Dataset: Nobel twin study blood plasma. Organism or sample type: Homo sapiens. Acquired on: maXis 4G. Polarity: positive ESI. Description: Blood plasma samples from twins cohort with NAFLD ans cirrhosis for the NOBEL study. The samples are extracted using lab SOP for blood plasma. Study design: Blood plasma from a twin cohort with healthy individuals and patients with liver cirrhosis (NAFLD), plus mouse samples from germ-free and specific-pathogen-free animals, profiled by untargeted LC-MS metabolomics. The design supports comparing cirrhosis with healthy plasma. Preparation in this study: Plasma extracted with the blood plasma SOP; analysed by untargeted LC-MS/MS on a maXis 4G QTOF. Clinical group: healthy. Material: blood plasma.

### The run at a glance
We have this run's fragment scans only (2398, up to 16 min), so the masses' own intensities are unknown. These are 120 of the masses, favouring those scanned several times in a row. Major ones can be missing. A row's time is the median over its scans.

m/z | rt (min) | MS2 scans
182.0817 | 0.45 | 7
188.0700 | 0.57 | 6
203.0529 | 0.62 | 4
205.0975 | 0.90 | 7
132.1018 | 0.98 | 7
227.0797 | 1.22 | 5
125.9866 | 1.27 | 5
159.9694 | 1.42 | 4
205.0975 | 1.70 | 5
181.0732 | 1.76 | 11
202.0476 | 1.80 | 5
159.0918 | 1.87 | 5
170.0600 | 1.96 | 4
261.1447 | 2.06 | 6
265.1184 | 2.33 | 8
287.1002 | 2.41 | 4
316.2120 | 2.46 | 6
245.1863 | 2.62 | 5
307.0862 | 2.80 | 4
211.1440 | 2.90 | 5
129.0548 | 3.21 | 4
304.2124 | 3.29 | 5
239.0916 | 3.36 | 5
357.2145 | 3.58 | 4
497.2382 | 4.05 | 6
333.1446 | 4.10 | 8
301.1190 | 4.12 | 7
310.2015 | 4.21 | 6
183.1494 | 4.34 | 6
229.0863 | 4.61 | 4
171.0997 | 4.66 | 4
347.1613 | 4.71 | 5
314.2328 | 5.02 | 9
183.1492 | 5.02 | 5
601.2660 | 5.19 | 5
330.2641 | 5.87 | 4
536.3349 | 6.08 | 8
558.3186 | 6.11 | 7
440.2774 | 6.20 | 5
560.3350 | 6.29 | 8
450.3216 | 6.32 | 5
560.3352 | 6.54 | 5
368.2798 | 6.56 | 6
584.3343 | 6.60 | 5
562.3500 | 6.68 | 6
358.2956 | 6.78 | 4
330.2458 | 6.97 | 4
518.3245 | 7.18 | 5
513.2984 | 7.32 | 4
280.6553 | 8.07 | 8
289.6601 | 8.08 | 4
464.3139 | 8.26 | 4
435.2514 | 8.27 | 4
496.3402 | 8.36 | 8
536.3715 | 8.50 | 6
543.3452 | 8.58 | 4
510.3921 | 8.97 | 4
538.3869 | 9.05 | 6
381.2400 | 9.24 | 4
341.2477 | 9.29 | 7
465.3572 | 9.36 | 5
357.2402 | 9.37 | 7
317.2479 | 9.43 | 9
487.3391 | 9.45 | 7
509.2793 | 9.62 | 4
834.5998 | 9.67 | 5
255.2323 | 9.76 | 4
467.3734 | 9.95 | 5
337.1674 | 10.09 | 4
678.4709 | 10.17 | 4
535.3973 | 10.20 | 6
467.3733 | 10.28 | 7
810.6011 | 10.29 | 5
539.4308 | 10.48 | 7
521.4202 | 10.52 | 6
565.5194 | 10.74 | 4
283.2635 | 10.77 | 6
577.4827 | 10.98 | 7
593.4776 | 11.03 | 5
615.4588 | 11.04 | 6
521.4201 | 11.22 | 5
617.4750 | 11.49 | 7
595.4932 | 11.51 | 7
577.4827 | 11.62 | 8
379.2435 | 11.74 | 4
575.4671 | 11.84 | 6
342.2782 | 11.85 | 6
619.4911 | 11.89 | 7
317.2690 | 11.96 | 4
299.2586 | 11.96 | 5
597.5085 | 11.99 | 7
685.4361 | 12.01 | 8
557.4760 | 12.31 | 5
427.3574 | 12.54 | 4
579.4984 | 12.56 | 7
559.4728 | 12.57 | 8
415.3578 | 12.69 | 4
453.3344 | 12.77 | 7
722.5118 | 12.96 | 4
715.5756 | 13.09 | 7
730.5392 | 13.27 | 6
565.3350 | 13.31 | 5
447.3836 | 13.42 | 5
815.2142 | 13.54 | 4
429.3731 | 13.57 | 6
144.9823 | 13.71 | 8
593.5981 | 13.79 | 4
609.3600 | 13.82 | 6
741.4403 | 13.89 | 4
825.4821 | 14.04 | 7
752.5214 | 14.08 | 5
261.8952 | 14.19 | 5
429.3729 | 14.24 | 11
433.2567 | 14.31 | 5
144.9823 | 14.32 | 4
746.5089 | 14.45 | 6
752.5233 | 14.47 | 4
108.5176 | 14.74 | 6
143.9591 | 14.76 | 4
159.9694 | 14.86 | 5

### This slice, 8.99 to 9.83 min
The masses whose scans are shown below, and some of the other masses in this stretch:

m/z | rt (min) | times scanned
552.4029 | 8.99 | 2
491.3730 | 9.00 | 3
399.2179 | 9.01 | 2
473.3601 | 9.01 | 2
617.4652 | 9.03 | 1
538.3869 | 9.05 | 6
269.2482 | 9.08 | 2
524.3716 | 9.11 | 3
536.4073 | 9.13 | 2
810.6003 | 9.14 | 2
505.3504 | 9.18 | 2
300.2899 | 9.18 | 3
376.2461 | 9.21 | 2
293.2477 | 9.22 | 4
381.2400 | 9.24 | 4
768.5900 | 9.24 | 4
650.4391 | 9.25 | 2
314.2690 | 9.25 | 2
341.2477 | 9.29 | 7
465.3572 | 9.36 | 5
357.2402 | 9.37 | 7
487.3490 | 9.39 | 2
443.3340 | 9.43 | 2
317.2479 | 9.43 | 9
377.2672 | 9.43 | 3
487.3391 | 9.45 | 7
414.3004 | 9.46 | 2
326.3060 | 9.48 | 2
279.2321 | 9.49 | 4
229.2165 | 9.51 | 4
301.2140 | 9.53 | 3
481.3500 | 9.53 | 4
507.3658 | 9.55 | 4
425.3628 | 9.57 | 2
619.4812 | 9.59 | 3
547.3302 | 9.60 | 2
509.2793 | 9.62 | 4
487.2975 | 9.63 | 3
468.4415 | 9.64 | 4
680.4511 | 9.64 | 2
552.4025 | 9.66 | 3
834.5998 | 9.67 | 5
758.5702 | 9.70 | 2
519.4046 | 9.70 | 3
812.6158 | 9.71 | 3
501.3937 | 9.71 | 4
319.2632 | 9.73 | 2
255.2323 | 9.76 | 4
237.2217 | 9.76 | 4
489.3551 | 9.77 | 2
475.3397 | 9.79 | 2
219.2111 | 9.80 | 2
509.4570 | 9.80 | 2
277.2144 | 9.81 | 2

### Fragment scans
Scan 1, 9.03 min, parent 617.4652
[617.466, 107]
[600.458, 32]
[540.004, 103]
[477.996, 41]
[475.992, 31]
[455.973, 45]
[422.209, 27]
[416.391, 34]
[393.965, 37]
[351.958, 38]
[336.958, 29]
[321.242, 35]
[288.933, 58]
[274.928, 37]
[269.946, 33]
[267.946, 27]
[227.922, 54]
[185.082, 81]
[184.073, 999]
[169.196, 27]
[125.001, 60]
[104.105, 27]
C33H66N2O6P+; most likely C33H65N2O6P as [M+H]+. No structure assigned. Likely class: Sphingolipids.

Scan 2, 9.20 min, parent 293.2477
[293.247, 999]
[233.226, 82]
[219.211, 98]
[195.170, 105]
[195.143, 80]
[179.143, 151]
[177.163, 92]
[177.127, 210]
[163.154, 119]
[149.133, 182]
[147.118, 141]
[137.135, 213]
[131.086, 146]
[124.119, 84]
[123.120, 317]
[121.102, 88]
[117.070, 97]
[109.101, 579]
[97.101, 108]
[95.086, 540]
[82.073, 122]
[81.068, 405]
Ion formula C19H33O2+; adduct and structure open.

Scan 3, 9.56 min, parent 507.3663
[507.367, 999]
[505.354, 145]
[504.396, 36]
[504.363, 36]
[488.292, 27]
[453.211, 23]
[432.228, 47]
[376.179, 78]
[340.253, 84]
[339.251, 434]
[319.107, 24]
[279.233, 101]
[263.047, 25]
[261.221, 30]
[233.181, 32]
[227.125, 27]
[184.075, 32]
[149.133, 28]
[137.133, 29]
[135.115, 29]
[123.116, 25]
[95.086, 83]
Best ion formula, uncertain: C28H52NaO6+. A better scan would help confirm this.

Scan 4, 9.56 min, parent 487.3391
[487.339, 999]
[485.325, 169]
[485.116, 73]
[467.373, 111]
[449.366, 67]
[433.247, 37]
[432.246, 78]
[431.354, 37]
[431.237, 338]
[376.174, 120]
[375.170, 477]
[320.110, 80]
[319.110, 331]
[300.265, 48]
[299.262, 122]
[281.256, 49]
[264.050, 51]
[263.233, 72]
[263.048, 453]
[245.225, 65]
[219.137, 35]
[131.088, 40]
Best ion formula, uncertain: C28H48NaO5+. This ion alone may not settle the call.

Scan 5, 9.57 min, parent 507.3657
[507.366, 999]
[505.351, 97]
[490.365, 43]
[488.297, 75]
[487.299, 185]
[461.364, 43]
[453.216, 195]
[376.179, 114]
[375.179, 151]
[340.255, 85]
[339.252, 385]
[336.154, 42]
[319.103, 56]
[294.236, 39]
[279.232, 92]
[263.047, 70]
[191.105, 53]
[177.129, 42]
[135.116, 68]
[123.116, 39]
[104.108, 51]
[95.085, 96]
Best ion formula, uncertain: C28H52NaO6+.

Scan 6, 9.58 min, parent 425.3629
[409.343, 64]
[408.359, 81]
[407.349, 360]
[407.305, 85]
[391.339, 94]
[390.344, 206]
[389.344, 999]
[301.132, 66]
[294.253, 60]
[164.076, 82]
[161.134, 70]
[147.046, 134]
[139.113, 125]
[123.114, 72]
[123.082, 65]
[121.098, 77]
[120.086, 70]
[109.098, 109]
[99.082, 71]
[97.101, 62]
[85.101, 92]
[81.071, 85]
Ion formula C26H49O4+; adduct and structure open.

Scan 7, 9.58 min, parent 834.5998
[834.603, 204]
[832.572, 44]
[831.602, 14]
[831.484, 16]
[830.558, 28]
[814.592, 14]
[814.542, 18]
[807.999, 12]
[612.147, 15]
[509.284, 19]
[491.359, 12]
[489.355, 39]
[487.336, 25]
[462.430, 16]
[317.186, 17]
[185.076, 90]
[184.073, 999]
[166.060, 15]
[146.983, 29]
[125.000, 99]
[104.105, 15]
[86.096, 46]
A weak lead: PC 40:6, C48H84NO8P, [M+H]+. A better scan would help confirm this.

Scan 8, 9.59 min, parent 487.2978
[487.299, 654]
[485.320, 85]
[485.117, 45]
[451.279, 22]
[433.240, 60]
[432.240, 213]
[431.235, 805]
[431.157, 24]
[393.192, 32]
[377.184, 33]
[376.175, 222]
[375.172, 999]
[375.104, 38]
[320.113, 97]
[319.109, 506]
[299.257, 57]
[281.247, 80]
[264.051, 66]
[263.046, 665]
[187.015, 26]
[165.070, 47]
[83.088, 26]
Precursor loses C4H8 to 431.235. Tentatively CC(C)(C)c1cc2c(c(C(C)(C)C)c1)OP(=O)(O)Oc1c(cc(C(C)(C)C)cc1C(C)(C)C)C2 (C29H43O4P, [M+H]+). Likely class: Organic phosphoric acids and derivatives.
Structure candidates for C29H43O4P [M+H]+, most likely first:
CC(C)(C)c1cc2c(c(C(C)(C)C)c1)OP(=O)(O)Oc1c(cc(C(C)(C)C)cc1C(C)(C)C)C2, p=0.55
COP1(=O)Oc2c(cc(C(C)(C)C)cc2C(C)(C)C)-c2cc(C(C)(C)C)cc(C(C)(C)C)c2O1, p=0.03
CC(C)(C)c1cc(C(C)(C)C)c2cc1Cc1cc(c(C(C)(C)C)cc1C(C)(C)C)OP(=O)(O)O2, p=0.03
none of these, p=0.39

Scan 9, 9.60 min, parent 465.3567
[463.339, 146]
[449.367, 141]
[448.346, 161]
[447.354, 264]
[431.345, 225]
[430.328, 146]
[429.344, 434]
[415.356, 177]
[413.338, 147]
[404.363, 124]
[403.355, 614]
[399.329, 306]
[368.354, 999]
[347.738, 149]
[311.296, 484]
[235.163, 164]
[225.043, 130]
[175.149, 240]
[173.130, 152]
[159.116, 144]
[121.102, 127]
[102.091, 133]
Ion formula C28H49O5+; adduct and structure open. A better scan would help confirm this.

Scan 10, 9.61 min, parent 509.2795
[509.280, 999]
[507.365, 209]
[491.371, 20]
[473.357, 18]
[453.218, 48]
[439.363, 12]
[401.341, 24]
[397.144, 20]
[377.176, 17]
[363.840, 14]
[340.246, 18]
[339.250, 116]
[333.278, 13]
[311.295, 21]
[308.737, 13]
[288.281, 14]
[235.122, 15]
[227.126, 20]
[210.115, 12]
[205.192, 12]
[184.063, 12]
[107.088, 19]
Appears at about the same time as scan 8, and together they fit one molecule, C29H43O4P, as [M+H]+ there and [M+Na]+ here. That would make the ion C29H43NaO4P+.

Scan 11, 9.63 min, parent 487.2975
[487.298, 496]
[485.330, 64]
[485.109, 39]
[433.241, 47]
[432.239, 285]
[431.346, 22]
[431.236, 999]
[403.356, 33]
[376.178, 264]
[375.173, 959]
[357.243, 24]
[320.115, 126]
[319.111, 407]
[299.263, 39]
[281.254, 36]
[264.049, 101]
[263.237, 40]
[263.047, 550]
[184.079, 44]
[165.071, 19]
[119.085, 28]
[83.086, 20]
Precursor loses C4H8 to 431.236. Tentatively CC(C)(C)c1cc2c(c(C(C)(C)C)c1)OP(=O)(O)Oc1c(cc(C(C)(C)C)cc1C(C)(C)C)C2 (C29H43O4P, [M+H]+). Likely class: Organic phosphoric acids and derivatives.
Structure candidates for C29H43O4P [M+H]+, most likely first:
CC(C)(C)c1cc2c(c(C(C)(C)C)c1)OP(=O)(O)Oc1c(cc(C(C)(C)C)cc1C(C)(C)C)C2, p=0.55
COP1(=O)Oc2c(cc(C(C)(C)C)cc2C(C)(C)C)-c2cc(C(C)(C)C)cc(C(C)(C)C)c2O1, p=0.03
CC(C)(C)c1cc(C(C)(C)C)c2cc1Cc1cc(c(C(C)(C)C)cc1C(C)(C)C)OP(=O)(O)O2, p=0.03
none of these, p=0.39

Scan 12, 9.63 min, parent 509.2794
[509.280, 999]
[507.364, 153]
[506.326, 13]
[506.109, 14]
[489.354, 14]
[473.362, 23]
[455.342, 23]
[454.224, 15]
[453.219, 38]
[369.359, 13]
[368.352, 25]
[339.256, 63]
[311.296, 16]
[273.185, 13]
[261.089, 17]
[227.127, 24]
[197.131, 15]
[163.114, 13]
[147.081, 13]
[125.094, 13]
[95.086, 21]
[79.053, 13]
Comes out with scan 8, and together they fit one molecule, C29H43O4P, as [M+H]+ there and [M+Na]+ here. So this ion is probably C29H43NaO4P+.

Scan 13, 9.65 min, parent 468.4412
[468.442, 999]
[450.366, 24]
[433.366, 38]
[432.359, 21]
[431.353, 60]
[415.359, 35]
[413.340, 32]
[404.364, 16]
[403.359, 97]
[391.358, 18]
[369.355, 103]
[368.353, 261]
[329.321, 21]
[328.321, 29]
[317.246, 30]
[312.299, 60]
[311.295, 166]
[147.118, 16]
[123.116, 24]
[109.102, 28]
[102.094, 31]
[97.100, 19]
Best ion formula, uncertain: C29H58NO3+.

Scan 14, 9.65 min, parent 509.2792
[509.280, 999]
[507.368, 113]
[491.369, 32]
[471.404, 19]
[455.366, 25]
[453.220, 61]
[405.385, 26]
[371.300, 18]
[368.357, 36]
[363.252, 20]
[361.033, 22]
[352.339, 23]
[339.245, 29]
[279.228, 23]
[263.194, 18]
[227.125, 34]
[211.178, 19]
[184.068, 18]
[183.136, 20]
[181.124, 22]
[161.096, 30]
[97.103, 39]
Comes out with scan 8, and the two masses fit one molecule, C29H43O4P, as [M+H]+ there and [M+Na]+ here. The ion is then C29H43NaO4P+.

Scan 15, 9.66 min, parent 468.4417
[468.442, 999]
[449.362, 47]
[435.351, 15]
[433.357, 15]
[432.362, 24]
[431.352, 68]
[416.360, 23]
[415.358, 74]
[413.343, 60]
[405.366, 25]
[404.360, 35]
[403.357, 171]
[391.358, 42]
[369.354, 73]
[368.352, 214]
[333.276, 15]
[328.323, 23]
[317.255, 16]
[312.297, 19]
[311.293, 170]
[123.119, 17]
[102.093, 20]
Ion formula C29H58NO3+; adduct and structure open.

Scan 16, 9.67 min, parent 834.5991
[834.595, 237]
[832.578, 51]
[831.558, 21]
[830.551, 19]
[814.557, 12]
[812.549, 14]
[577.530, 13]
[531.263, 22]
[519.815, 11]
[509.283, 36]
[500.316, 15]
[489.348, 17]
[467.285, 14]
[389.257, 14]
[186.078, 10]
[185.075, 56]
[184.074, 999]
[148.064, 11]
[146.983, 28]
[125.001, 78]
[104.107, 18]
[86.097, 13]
Likely the lipid PC 40:6 (C48H84NO8P, [M+H]+). A better scan would help confirm this.

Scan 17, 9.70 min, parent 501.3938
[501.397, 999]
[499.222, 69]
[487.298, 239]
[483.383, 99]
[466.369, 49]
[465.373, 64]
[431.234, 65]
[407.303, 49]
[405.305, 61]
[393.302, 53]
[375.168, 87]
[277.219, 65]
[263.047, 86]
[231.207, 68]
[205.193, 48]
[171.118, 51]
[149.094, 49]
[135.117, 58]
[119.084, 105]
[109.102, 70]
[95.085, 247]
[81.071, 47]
Precursor loses H2O to 483.383, 2 H2O to 465.373. Ion formula C32H53O4+; adduct and structure open.

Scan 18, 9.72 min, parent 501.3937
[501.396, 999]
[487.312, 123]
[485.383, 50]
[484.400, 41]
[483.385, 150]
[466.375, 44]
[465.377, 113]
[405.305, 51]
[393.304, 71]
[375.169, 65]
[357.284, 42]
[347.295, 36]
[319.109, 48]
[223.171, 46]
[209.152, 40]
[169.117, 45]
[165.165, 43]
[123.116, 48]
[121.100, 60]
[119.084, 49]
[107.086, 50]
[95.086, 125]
Ion formula C32H53O4+; adduct and structure open.

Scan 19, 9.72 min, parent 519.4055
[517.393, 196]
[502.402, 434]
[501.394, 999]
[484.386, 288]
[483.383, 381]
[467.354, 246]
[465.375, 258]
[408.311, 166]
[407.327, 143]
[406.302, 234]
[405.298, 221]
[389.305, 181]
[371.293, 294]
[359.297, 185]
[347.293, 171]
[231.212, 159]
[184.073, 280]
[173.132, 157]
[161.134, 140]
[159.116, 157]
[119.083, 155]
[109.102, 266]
Precursor loses H2O to 501.394, 2 H2O to 483.383, 3 H2O to 465.375. Best ion formula, uncertain: C32H55O5+.

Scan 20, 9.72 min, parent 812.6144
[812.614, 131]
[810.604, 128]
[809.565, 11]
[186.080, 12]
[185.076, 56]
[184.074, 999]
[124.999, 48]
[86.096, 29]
Level 3: PC 38:3 | C46H86NO8P | [M+H]+.

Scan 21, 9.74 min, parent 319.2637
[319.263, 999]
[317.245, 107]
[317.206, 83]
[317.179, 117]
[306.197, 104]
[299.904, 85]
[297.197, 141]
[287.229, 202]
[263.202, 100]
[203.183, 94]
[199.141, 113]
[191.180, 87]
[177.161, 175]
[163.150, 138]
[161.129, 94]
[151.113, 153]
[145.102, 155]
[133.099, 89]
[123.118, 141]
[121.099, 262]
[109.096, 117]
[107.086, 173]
Ion formula C21H35O2+; adduct and structure open.

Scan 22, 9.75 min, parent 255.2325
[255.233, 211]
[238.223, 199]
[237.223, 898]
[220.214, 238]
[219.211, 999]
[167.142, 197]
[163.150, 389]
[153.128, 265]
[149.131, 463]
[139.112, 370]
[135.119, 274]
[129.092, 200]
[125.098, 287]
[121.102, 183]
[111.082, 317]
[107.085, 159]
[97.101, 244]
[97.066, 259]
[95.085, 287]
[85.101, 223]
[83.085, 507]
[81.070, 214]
Precursor loses H2O to 237.223, 2 H2O to 219.211. Ion formula C16H31O2+; adduct and structure open. A better scan would help confirm this.

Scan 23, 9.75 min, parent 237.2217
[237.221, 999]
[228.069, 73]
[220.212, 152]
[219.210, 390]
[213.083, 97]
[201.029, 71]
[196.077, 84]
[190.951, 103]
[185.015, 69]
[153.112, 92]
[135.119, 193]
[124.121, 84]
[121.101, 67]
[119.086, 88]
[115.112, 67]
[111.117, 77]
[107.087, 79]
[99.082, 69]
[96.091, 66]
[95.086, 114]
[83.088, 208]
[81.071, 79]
Precursor loses H2O to 219.210. Ion formula C16H29O+; adduct and structure open.

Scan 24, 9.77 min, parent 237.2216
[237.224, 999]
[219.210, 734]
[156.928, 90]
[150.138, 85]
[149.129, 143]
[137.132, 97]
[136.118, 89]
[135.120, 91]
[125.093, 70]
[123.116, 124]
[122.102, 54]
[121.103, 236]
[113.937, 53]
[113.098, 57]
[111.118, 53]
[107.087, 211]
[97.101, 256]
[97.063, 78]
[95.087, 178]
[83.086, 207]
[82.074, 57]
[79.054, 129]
Precursor loses H2O to 219.210. Low-mass fragments fit 137.132 C10H17+, 123.116 C9H15+, 97.101 C7H13+, 83.086 C6H11+, 79.054 C6H7+. Formula: undetermined. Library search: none.

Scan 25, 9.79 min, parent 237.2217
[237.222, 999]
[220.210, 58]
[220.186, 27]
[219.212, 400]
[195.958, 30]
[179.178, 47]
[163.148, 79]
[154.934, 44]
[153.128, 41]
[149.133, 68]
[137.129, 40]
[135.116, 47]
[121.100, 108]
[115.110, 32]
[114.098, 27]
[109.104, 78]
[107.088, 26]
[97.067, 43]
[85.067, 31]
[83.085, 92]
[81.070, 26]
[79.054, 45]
Precursor loses H2O to 219.212. Ion formula C16H29O+; adduct and structure open.

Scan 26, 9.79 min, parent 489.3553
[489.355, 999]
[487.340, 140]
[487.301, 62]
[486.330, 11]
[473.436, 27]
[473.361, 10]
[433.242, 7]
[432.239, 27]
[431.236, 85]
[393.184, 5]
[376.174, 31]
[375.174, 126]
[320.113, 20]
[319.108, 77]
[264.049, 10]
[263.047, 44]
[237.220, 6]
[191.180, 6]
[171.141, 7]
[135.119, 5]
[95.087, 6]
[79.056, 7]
Best ion formula, uncertain: C30H49O5+. A better scan would help confirm this.

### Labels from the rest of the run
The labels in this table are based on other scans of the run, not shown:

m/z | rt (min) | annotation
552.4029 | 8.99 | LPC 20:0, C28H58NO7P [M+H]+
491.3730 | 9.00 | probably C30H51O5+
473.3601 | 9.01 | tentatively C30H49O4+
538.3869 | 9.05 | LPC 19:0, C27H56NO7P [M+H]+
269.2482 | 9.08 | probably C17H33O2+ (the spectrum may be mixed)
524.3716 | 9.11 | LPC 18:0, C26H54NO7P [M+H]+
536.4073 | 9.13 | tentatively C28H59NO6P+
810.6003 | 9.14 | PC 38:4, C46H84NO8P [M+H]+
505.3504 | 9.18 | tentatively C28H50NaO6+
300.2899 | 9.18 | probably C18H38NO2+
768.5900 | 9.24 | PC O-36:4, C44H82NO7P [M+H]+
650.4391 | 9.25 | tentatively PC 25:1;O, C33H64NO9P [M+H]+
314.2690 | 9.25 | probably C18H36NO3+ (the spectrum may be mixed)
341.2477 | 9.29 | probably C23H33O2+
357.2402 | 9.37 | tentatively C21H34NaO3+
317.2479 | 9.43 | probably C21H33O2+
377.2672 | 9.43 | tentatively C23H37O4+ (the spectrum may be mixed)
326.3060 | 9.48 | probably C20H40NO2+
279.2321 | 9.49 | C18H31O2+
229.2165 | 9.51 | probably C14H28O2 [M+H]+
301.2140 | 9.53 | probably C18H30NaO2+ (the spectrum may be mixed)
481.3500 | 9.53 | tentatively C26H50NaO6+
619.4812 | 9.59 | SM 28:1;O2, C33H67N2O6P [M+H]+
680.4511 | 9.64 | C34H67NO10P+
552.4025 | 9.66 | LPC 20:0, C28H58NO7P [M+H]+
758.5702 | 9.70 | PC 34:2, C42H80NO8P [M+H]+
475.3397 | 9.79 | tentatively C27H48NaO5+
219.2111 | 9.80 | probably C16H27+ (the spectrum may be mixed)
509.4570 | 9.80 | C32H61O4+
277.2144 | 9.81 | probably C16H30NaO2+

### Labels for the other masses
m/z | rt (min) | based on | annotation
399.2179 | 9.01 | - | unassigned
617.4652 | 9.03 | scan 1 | probably C33H65N2O6P [M+H]+
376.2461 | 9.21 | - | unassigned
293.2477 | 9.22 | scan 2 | C19H33O2+
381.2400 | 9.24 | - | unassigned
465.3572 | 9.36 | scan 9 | probably C28H49O5+
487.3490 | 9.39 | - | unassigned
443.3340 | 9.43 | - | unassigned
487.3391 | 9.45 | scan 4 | tentatively C28H48NaO5+
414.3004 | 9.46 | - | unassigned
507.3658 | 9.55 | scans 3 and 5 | tentatively C28H52NaO6+
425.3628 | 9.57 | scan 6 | probably C26H49O4+
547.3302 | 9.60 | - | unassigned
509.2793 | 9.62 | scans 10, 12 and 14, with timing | probably [M+Na]+ of the molecule that gives 487.2975 (C29H43O4P), usually a lab contaminant
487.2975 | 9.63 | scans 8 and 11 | tentatively CC(C)(C)c1cc2c(c(C(C)(C)C)c1)OP(=O)(O)Oc1c(cc(C(C)(C)C)cc1C(C)(C)C)C2, C29H43O4P [M+H]+, usually a lab contaminant
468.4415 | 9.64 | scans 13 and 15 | tentatively C29H58NO3+
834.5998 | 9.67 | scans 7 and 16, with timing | likely PC 40:6, C48H84NO8P [M+H]+, though it may just be [M+Na]+ of the molecule that gives 812.6158 (PC 38:3)
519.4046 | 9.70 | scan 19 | tentatively C32H55O5+
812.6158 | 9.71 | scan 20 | PC 38:3, C46H86NO8P [M+H]+
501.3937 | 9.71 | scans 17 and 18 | probably C32H53O4+
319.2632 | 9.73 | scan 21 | probably C21H35O2+
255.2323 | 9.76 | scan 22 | probably C16H31O2+
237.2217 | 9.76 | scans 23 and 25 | probably C16H29O+
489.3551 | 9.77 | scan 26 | tentatively C30H49O5+

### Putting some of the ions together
- At 9.63 min, 2 masses probably come from one molecule, tentatively CC(C)(C)c1cc2c(c(C(C)(C)C)c1)OP(=O)(O)Oc1c(cc(C(C)(C)C)cc1C(C)(C)C)C2 (C29H43O4P), usually a lab contaminant: 487.2975 [M+H]+ and 509.2793 [M+Na]+.